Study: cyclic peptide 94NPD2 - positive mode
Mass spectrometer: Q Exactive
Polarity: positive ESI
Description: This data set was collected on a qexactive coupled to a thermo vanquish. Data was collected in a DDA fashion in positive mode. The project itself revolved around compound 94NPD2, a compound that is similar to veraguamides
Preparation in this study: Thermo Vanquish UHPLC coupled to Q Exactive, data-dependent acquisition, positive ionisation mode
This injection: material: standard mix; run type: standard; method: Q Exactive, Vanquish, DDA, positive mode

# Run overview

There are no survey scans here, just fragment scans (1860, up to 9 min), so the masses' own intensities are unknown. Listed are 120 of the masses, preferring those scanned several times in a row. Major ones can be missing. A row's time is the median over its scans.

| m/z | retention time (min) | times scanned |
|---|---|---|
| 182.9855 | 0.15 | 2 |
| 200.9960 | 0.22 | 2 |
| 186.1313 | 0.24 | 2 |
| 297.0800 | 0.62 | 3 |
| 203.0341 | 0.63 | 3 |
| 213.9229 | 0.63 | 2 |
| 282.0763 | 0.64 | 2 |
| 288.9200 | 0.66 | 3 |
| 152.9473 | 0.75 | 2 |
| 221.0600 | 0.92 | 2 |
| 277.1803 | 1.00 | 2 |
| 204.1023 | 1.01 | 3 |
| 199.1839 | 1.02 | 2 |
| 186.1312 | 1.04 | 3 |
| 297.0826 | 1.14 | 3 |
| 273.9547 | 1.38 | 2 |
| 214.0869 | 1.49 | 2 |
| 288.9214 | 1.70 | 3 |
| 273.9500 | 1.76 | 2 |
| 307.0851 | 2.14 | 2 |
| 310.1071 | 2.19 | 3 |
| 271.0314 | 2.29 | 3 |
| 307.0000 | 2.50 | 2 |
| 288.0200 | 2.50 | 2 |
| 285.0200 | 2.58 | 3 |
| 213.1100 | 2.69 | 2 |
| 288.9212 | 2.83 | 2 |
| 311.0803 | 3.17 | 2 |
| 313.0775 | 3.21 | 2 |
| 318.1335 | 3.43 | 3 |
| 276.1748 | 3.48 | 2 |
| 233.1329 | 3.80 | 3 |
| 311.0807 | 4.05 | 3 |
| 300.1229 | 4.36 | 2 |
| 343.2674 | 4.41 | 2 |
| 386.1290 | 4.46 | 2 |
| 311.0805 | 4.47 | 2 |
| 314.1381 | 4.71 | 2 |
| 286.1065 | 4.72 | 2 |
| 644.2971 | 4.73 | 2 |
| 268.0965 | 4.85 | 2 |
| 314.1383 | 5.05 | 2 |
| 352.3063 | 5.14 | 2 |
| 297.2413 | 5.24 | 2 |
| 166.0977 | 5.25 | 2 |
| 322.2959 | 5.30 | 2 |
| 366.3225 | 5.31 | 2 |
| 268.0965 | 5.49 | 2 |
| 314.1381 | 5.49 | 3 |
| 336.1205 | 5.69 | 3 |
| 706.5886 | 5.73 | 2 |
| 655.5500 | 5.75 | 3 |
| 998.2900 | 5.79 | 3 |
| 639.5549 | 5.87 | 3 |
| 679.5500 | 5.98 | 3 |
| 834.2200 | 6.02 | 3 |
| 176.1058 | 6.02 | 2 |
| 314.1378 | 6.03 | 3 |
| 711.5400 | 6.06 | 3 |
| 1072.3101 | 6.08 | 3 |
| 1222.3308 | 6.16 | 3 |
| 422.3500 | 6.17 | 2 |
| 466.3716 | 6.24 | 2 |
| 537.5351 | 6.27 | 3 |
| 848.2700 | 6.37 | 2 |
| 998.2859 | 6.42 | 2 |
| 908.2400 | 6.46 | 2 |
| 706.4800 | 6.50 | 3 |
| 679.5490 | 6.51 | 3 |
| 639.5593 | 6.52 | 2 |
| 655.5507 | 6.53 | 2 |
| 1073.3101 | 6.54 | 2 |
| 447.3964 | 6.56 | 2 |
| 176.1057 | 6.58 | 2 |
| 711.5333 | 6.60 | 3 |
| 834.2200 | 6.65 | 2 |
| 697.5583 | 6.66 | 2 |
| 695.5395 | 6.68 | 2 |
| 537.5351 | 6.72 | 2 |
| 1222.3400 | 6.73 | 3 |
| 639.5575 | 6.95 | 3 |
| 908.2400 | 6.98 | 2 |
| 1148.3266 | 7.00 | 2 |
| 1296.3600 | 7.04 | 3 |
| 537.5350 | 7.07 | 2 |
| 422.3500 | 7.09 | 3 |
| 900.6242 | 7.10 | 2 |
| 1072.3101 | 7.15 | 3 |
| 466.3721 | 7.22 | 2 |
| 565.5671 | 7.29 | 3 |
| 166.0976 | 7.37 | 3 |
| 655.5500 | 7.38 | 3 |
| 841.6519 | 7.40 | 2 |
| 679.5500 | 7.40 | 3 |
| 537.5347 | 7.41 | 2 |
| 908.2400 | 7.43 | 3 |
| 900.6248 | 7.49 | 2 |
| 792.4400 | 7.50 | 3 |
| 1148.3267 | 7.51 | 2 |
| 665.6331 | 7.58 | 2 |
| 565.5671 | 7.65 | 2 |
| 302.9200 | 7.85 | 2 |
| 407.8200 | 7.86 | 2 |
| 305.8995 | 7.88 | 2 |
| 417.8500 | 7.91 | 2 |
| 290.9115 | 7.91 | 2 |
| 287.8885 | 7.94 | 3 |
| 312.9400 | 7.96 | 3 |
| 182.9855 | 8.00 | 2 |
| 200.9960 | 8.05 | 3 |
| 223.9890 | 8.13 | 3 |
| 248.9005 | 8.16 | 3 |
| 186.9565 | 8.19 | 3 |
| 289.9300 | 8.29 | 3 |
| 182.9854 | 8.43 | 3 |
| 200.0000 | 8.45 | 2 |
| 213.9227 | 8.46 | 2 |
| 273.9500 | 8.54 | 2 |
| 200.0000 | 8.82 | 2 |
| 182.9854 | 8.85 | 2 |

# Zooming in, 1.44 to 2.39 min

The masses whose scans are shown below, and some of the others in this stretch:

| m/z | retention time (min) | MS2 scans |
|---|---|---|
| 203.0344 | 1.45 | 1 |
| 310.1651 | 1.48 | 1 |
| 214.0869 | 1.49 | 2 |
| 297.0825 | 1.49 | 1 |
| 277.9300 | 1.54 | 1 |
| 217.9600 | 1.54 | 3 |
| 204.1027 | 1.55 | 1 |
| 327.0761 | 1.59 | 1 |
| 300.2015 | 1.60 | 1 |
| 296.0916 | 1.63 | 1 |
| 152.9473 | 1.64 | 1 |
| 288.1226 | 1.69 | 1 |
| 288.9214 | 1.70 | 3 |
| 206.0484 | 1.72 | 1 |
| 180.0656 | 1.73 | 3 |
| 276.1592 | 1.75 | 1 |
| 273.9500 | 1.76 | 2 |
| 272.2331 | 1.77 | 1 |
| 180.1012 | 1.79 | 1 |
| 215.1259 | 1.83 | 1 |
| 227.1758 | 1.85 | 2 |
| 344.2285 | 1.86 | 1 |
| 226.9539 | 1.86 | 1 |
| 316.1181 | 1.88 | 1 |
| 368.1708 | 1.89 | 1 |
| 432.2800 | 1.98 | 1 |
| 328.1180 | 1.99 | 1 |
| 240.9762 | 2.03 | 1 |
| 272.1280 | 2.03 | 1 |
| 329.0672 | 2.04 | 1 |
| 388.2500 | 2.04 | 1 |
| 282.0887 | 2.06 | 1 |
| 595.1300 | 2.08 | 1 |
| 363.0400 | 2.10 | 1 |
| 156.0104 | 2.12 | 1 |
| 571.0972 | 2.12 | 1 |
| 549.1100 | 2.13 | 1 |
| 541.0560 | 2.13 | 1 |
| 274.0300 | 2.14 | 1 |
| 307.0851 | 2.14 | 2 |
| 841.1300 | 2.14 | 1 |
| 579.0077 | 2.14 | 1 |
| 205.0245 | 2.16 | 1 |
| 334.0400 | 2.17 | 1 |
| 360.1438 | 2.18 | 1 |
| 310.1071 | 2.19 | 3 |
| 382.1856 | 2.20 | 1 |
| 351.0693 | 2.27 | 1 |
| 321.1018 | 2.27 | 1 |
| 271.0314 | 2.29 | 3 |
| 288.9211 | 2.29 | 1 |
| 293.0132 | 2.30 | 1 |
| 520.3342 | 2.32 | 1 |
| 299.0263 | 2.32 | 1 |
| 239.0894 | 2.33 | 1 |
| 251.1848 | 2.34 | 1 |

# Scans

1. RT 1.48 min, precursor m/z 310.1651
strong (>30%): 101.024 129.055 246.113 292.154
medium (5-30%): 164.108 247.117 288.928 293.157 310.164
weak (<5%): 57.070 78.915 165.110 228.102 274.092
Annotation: The ion is C16H24NO5+. (p = 0.99).
Assigned peaks: 101.024: C4H5O3+; 129.055: C6H9O3+; 164.108: C10H14NO+; 228.102: C14H14NO2+; 246.113: C14H16NO3+; 292.154: C16H22NO4+ (loss of H2O); 310.164: C16H24NO5+ (precursor)

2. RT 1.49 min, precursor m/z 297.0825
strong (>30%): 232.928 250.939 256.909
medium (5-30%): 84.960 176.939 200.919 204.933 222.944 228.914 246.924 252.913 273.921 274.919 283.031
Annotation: No confident match or formula.

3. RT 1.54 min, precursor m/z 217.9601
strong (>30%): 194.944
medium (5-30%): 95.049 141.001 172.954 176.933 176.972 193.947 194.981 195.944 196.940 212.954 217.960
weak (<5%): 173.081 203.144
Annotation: Likely inorganic or metal-containing ion. (p = 0.80)

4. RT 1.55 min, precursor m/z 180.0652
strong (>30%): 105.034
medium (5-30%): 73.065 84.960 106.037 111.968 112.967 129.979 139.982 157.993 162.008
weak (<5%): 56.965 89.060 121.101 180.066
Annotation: The ion is C9H10NO3+. (p = 1.00).
Assigned peaks: 105.034: C7H5O+ (loss of C2H5NO2); 180.066: C9H10NO3+ (precursor)

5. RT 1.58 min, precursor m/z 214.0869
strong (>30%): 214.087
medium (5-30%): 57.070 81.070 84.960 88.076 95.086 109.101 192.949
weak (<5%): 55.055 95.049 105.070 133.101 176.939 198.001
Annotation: Small ions: 105.070 C8H9+, 88.076 C4H10NO+, 81.070 C6H9+, 57.070 C4H9+, 55.055 C4H7+.

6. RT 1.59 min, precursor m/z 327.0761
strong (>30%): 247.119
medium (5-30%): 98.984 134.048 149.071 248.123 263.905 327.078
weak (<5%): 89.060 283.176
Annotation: Losses from the precursor: SO3 to 247.119. Ranked ion formulas (unconfirmed): C12H15N4O5S+ 0.28.

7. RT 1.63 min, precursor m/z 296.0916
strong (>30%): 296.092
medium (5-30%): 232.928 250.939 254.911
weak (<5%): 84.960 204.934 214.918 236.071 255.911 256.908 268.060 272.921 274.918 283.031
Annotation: Likely inorganic or metal-containing ion. (p = 0.80)

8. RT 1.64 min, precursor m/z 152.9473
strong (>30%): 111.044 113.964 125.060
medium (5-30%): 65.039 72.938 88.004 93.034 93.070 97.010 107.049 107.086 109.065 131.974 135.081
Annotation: No annotation.

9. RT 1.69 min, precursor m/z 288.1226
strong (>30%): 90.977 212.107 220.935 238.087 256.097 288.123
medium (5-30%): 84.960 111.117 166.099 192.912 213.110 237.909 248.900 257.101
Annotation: Losses from the precursor: CH4O to 256.097. Small ions: 111.117 C8H15+.

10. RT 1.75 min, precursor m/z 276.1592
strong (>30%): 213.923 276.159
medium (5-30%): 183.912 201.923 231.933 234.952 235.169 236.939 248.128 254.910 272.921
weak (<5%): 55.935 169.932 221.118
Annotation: Likely inorganic or metal-containing ion. (p = 0.80)

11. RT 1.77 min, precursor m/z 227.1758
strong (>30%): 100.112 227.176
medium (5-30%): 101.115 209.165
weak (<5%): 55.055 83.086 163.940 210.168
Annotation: The ion is C12H23N2O2+. (p = 1.00).
Assigned peaks: 83.086: C6H11+; 100.112: C6H14N+; 209.165: C12H21N2O+ (loss of H2O); 227.176: C12H23N2O2+ (precursor)

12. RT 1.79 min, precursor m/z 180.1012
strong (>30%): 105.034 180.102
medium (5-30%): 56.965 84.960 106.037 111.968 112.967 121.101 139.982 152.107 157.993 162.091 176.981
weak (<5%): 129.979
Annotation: Ion C10H14NO2+, likely [M+H]+ of C10H13NO2; structure open. (p = 0.82).
Assigned peaks: 105.034: C7H5O+ (loss of C3H9NO); 121.101: C9H13+ (loss of CHNO2); 152.107: C9H14NO+ (loss of CO); 162.091: C10H12NO+ (loss of H2O); 180.102: C10H14NO2+ (precursor)

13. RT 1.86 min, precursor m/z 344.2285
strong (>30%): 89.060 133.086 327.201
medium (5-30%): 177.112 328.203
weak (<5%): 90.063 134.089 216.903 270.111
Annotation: [M+NH4]+ of C14H30O8: heptaethylene glycol, OCCOCCOCCOCCOCCOCCOCCO. (p = 0.96). Likely class: Organooxygen compounds.
Assigned peaks: 89.060: C4H9O2+; 133.086: C6H13O3+; 177.112: C8H17O4+; 327.201: C14H31O8+ (loss of NH3)
Candidates for C14H30O8 [M+NH4]+, with the chance of each: heptaethylene glycol, OCCOCCOCCOCCOCCOCCOCCO 0.96; none of these 0.04

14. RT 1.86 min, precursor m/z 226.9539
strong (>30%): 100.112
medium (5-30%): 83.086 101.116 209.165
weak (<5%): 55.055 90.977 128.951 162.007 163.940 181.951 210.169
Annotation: Unknown.

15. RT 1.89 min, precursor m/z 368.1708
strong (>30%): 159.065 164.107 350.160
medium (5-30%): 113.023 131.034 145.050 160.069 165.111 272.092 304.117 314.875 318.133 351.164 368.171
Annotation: Ion C18H26NO7+, likely [M+H]+ of C18H25NO7; structure open. (p = 0.85).
Assigned peaks: 113.023: C5H5O3+; 131.034: C5H7O4+; 145.050: C6H9O4+; 159.065: C7H11O4+; 164.107: C10H14NO+; 272.092: C15H14NO4+; 304.117: C16H18NO5+; 318.133: C17H20NO5+; 350.160: C18H24NO6+ (loss of H2O); 368.171: C18H26NO7+ (precursor)

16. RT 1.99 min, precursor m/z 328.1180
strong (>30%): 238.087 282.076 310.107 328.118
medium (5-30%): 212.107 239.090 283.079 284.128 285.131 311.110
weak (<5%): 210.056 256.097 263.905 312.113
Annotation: Ion C18H18NO5+, likely [M+H]+ of C18H17NO5; structure open. (p = 0.98).
Assigned peaks: 210.056: C13H8NO2+; 212.107: C14H14NO+; 238.087: C15H12NO2+ (loss of C3H6O3); 282.076: C16H12NO4+ (loss of C2H6O); 284.128: C17H18NO3+ (loss of CO2); 310.107: C18H16NO4+ (loss of H2O); 328.118: C18H18NO5+ (precursor)

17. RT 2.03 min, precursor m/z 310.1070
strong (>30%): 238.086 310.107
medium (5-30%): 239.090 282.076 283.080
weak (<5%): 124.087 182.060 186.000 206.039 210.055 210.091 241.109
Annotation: Ion formula probably C18H16NO4+. (p = 0.58).
Assigned peaks: 210.055: C13H8NO2+; 238.086: C15H12NO2+ (loss of C3H4O2); 282.076: C16H12NO4+ (loss of C2H4); 310.107: C18H16NO4+ (precursor)

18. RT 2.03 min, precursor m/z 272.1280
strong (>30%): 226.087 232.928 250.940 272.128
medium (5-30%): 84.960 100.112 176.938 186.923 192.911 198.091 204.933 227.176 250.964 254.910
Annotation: Losses from the precursor: C2H6O to 226.087. Small ions: 100.112 C6H14N+.

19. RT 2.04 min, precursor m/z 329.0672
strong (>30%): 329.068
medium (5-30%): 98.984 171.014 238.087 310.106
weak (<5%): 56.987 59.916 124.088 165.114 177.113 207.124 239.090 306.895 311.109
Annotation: Tentatively Cc1cc(C)nc(NS(=O)(=O)c2ccc(NC=O)cc2)n1 (C13H14N4O3S, [M+Na]+). (p = 0.68). Likely class: Benzene and substituted derivatives. This ion alone may not settle the call.
Assigned peaks: 124.088: C6H10N3+; 238.087: C13H10N4O+•; 329.068: C13H14N4NaO3S+ (precursor)

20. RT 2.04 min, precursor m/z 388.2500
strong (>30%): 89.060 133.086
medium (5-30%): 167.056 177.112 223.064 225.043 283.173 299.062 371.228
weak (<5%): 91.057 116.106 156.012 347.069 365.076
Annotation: Likely siloxane background ion. (p = 0.95)

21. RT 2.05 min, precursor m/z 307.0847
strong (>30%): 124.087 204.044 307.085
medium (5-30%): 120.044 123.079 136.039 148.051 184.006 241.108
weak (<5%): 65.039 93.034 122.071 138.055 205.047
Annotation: Likely Cc1cc(C)nc(NS(=O)(=O)c2ccc(NC=O)cc2)n1 (C13H14N4O3S, [M+H]+). (p = 0.73).
Assigned peaks: 65.039: C5H5+; 93.034: C6H5O+; 120.044: C7H6NO+; 122.071: C6H8N3+; 123.079: C6H9N3+•; 124.087: C6H10N3+; 136.039: C7H6NO2+; 138.055: C7H8NO2+; 148.051: C7H6N3O+; 184.006: C7H6NO3S+; 204.044: C6H10N3O3S+; 241.108: C13H13N4O+ (loss of H2O2S); 307.085: C13H15N4O3S+ (precursor)
Candidates for C13H14N4O3S [M+H]+, with the chance of each: Cc1cc(C)nc(NS(=O)(=O)c2ccc(NC=O)cc2)n1 0.73; none of these 0.27

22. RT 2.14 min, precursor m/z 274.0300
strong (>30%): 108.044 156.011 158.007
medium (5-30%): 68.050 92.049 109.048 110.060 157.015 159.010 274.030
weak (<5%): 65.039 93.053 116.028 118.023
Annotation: Small ions: 92.049 C6H6N+, 68.050 C4H6N+. Ranked ion formulas (unconfirmed): C12H8N3O3S+ 0.10.

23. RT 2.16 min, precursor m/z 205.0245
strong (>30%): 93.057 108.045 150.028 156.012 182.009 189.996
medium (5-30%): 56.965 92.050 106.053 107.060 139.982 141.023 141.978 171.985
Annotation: No annotation.

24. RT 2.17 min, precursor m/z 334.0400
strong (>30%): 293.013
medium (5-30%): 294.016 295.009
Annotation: Ion formula probably C12H13BrN7+. (p = 0.51).
Assigned peaks: 293.013: C10H10BrN6+ (loss of C2H3N)

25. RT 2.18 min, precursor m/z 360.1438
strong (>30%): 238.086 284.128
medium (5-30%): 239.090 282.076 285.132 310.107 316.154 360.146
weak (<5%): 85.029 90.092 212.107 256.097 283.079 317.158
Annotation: Ion C19H22NO6+, likely [M+H]+ of C19H21NO6; structure open. (p = 0.97).
Assigned peaks: 238.086: C15H12NO2+; 282.076: C16H12NO4+; 284.128: C17H18NO3+ (loss of C2H4O3); 310.107: C18H16NO4+; 316.154: C18H22NO4+ (loss of CO2); 360.146: C19H22NO6+ (precursor)

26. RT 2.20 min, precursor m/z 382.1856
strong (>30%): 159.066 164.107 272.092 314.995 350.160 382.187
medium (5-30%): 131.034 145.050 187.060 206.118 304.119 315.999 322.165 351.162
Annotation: Losses from the precursor: CH4O to 350.160, C2H4O2 to 322.165. Ranked ion formulas (unconfirmed): C19H28NO7+ 0.40.

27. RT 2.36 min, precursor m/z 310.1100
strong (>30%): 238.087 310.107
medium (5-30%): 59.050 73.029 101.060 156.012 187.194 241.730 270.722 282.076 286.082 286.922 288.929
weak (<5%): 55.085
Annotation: Small ions: 73.029 C3H5O2+, 59.050 C3H7O+.

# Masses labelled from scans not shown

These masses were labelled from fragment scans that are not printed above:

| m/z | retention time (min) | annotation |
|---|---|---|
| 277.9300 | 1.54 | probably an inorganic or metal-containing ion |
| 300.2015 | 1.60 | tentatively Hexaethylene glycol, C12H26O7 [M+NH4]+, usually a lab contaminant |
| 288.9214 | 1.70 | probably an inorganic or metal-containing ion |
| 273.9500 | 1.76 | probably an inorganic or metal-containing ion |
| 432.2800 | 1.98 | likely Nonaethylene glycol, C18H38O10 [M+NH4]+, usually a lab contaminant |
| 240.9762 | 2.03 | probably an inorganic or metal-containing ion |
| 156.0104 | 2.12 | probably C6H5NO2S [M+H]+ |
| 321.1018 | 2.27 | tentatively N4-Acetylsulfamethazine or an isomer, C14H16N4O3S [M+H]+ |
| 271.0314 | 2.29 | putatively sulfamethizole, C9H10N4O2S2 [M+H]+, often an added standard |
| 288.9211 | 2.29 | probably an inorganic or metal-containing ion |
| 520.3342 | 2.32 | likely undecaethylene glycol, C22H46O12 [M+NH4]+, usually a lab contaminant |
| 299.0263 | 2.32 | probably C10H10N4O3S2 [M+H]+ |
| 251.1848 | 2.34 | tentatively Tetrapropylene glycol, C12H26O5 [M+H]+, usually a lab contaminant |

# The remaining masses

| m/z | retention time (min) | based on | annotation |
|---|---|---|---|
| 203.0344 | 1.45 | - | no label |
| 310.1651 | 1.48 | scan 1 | C16H24NO5+ |
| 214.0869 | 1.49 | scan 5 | no label |
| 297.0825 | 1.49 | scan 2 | no label |
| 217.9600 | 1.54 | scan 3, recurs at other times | probably an inorganic or metal-containing ion (perhaps background, or a peak's tail) |
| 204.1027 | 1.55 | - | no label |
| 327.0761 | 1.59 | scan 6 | no label |
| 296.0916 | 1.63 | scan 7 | probably an inorganic or metal-containing ion |
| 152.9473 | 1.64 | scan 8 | no label |
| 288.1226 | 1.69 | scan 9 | no label |
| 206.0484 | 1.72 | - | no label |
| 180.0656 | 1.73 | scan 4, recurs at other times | C9H10NO3+ (perhaps background, or a peak's tail) |
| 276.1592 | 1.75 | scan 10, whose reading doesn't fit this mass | no label |
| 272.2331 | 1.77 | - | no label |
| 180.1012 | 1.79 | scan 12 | probably C10H13NO2 [M+H]+ |
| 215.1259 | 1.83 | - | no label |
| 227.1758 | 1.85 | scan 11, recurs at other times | C12H23N2O2+ (perhaps background, or a peak's tail) |
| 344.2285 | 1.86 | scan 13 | heptaethylene glycol, C14H30O8 [M+NH4]+, usually a lab contaminant |
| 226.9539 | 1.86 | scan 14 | no label |
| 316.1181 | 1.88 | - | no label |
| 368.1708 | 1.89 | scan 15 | probably C18H25NO7 [M+H]+ |
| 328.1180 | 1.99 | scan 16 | probably C18H17NO5 [M+H]+ |
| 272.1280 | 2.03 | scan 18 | no label |
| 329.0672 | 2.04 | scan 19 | tentatively Cc1cc(C)nc(NS(=O)(=O)c2ccc(NC=O)cc2)n1, C13H14N4O3S [M+Na]+ |
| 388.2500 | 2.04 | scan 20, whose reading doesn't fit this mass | no label |
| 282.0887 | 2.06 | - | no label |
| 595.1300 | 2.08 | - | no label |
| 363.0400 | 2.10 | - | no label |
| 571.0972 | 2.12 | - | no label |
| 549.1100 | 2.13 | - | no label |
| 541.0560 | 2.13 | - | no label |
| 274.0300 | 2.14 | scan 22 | no label |
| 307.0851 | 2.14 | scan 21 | likely Cc1cc(C)nc(NS(=O)(=O)c2ccc(NC=O)cc2)n1, C13H14N4O3S [M+H]+ |
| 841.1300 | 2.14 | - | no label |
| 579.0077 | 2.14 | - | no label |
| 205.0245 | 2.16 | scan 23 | no label |
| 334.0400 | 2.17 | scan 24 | tentatively C12H13BrN7+ |
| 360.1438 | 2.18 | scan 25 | probably C19H21NO6 [M+H]+ |
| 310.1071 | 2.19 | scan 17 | tentatively C18H16NO4+ |
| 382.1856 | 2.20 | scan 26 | no label |
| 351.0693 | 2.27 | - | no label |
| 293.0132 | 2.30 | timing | probably [M+Na]+ of the molecule that gives 271.0314 (putatively sulfamethizole), often an added standard |
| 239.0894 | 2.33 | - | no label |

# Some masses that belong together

- At 2.29 min, 2 masses probably come from one molecule, putatively sulfamethizole (C9H10N4O2S2), often an added standard: 271.0314 [M+H]+ and 293.0132 [M+Na]+.